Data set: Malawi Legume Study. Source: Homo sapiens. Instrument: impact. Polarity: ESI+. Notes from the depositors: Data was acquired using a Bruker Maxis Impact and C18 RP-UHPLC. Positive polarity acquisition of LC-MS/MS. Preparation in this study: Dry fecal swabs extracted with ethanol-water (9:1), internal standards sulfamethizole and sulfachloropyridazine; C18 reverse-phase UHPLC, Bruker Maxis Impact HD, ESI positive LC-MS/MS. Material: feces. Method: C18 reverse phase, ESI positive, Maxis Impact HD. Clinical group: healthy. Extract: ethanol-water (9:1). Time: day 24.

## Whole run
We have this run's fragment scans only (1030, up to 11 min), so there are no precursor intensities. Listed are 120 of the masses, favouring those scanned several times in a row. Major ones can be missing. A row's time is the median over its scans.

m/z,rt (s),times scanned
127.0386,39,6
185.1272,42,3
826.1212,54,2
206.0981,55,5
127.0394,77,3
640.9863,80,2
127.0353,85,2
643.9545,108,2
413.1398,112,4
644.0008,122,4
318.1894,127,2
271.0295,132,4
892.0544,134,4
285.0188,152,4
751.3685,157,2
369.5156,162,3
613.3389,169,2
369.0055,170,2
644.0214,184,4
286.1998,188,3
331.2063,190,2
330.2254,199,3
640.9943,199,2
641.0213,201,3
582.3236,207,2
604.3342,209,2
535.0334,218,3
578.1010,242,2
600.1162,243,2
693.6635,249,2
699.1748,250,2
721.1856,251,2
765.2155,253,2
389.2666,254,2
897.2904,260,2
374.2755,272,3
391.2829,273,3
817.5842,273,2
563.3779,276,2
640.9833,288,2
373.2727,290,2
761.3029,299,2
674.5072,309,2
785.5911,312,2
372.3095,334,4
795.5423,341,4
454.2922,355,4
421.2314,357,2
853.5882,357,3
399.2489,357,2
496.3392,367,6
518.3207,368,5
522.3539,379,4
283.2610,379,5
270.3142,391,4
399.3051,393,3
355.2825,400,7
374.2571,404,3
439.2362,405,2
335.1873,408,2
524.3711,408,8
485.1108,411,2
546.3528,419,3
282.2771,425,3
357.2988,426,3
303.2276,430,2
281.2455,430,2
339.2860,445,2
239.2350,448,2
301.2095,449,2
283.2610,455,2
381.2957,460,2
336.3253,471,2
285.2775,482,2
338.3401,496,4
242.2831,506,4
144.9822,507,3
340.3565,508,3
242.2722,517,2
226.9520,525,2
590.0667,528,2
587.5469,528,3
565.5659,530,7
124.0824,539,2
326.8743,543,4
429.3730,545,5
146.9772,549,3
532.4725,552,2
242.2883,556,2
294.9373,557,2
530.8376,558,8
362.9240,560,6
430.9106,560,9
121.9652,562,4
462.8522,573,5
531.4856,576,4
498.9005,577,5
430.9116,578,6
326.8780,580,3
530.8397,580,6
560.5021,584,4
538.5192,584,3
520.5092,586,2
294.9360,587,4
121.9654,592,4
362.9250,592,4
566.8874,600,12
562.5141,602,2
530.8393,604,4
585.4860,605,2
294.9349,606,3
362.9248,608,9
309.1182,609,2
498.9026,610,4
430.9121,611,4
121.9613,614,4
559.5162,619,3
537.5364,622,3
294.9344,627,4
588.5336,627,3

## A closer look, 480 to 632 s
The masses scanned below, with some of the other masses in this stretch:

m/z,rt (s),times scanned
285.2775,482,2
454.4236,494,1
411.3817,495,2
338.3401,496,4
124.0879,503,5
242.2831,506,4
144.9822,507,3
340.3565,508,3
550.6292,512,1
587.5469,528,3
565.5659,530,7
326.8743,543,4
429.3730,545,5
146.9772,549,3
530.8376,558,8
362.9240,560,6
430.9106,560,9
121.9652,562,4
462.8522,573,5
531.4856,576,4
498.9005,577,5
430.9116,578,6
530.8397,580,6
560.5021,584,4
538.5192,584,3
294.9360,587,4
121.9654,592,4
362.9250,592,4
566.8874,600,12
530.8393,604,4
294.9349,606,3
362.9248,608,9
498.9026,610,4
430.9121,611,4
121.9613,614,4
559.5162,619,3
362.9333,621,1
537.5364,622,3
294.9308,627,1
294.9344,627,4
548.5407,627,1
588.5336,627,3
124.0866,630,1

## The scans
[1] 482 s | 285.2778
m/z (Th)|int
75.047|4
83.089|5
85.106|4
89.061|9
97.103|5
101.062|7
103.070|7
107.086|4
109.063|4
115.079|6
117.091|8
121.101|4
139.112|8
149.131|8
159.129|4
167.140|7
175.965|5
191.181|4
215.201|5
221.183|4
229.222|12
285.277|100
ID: Best ion formula, uncertain: C18H37O2+.

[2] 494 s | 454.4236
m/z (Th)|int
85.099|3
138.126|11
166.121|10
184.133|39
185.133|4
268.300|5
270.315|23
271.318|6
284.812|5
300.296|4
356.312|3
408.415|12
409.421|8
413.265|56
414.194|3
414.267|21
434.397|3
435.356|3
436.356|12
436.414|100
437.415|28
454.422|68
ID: Best ion formula, uncertain: C28H56NO3+. A better scan would help confirm this. Estimated probability 0.82.
Assigned peaks: m/z 454.422 precursor | m/z 436.414 C28H54NO2+ (H2O lost) | m/z 270.315 C18H40N+ | m/z 268.300 C18H38N+ | m/z 185.133 C14H17+ | m/z 184.133 C10H18NO2+

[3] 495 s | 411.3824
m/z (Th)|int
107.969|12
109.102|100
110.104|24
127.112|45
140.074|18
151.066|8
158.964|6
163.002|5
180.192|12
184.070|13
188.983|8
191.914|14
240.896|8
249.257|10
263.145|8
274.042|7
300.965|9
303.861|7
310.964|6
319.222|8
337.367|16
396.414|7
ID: Best ion formula, uncertain: C26H51O3+. Estimated probability 0.54. Class: Fatty Acyls.
Candidates for C26H50O3 [M+H]+, with the chance of each: 4-(oxolan-2-yl)butan-2-yl octadecanoate, CCCCCCCCCCCCCCCCCC(=O)OC(C)CCC1CCCO1, p=10% | 6-(oxiran-2-yl)hexyl octadecanoate, CCCCCCCCCCCCCCCCCC(=O)OCCCCCCC1CO1, p=7% | none of these, p=83%
Assigned peaks: m/z 249.257 C18H33+ | m/z 127.112 C8H15O+ | m/z 109.102 C8H13+

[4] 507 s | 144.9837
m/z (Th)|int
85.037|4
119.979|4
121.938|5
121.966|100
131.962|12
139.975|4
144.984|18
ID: Best ion formula, uncertain: C5H2N2NaS+. A better scan would help confirm this. Much of the strong signal is not assigned to this ion.

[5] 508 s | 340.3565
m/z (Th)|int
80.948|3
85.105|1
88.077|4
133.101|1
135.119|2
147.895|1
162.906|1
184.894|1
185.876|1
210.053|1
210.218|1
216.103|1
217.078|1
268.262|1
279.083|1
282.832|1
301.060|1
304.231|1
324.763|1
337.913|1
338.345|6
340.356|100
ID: Best ion formula, uncertain: C22H46NO+. A better scan would help confirm this.

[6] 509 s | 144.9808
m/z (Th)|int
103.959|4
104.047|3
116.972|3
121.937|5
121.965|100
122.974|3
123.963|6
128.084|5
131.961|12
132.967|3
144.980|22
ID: Reads as inorganic or metal-containing ion. Estimated probability 0.80.

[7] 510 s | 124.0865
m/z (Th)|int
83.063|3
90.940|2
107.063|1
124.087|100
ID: Ion formula C6H10N3+; adduct and structure open.

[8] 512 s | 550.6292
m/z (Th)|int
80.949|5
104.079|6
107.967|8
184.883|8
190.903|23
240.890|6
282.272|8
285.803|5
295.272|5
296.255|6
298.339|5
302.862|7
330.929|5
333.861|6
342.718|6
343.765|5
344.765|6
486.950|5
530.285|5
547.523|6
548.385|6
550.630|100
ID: Best ion formula, uncertain: C38H80N+.

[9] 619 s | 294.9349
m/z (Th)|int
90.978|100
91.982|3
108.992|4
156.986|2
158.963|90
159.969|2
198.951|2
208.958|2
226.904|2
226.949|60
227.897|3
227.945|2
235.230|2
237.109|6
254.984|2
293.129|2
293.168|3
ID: Reads as inorganic or metal-containing ion. Estimated probability 0.80.

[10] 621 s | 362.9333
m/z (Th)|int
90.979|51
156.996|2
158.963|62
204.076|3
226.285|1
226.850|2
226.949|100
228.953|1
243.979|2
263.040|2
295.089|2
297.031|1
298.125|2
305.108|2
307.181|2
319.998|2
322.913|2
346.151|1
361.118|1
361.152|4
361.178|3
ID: Likely salt cluster ion: C2H9O10SNa6+. Estimated probability 0.97.

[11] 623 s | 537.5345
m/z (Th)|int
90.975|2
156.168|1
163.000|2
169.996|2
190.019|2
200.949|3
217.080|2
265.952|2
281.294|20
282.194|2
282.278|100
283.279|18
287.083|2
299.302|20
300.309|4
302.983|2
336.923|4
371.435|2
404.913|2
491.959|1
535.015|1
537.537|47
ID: [M+H]+ of C34H68N2O2; a weak lead is N-[2-(hexadecanoylamino)ethyl]hexadecanamide, CCCCCCCCCCCCCCCC(=O)NCCNC(=O)CCCCCCCCCCCCCCC or something close to it. Estimated probability 0.59. Class: Fatty Acyls. A better scan would help confirm this.
Assigned peaks: m/z 537.537 precursor | m/z 282.278 C18H36NO+ | m/z 281.294 C18H37N2+

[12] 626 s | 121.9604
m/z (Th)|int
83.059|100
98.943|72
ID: Reads as inorganic or metal-containing ion. A better scan would help confirm this. Estimated probability 0.58.

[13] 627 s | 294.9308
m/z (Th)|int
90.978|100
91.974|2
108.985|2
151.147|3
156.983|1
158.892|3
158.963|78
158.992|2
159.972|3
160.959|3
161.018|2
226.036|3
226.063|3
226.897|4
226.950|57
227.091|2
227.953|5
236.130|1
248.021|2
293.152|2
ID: Reads as inorganic or metal-containing ion. Estimated probability 0.80.

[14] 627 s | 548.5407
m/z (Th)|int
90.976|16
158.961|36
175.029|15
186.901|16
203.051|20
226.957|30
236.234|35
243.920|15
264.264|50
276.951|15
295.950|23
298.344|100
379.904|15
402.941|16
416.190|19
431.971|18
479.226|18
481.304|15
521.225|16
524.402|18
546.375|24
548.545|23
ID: Best ion formula, uncertain: C36H70NO2+. Much of the strong signal is not assigned to this ion.

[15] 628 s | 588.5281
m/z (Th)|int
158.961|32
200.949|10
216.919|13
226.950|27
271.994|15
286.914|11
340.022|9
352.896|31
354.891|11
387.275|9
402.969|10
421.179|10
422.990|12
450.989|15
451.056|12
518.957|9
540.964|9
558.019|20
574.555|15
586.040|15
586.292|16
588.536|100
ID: Ion formula C36H71NNaO3+; adduct and structure open. Another ion of the same compound would help confirm this.

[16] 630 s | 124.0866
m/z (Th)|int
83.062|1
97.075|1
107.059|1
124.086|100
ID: Ion formula C6H10N3+; adduct and structure open. A better scan would help confirm this.

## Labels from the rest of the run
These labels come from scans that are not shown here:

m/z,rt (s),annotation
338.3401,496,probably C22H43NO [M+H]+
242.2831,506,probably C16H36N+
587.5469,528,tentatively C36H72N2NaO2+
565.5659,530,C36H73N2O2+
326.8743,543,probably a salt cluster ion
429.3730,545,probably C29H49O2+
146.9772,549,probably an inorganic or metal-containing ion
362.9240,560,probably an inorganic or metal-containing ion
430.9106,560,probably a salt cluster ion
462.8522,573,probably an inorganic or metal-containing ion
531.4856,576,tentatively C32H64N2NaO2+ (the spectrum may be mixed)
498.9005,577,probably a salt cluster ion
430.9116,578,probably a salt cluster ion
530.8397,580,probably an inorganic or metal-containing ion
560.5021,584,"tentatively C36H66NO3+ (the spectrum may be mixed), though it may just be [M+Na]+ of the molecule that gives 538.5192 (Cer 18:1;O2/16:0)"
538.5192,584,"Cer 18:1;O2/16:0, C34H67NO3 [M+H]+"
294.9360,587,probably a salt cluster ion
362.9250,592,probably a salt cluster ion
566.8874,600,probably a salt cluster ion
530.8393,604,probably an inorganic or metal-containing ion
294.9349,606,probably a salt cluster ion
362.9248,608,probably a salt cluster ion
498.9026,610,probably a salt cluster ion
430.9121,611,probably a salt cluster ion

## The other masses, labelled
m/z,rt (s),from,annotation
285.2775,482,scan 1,tentatively C18H37O2+
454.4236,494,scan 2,tentatively C28H56NO3+
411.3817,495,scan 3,tentatively C26H51O3+
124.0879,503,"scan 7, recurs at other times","probably C6H10N3+ (perhaps background, or a peak's tail)"
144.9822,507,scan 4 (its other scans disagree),tentatively C5H2N2NaS+ (the spectrum may be mixed)
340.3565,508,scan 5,tentatively C22H46NO+
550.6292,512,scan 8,tentatively C38H80N+
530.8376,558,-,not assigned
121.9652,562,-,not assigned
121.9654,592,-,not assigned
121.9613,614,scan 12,probably an inorganic or metal-containing ion
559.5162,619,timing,"probably [M+Na]+ of the molecule that gives 537.5364 (tentatively N-[2-(hexadecanoylamino)ethyl]hexadecanamide or an isomer), usually a lab contaminant"
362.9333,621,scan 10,probably a salt cluster ion
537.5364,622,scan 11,"tentatively N-[2-(hexadecanoylamino)ethyl]hexadecanamide or an isomer, C34H68N2O2 [M+H]+, usually a lab contaminant"
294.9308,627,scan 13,probably an inorganic or metal-containing ion
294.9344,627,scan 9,probably an inorganic or metal-containing ion
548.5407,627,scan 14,tentatively C36H70NO2+ (the spectrum may be mixed)
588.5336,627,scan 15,probably C36H71NNaO3+
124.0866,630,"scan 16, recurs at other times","probably C6H10N3+ (perhaps background, or a peak's tail)"

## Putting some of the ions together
- At 622 s, 2 masses probably come from one molecule, tentatively N-[2-(hexadecanoylamino)ethyl]hexadecanamide or an isomer (C34H68N2O2), usually a lab contaminant: 537.5364 [M+H]+ and 559.5162 [M+Na]+.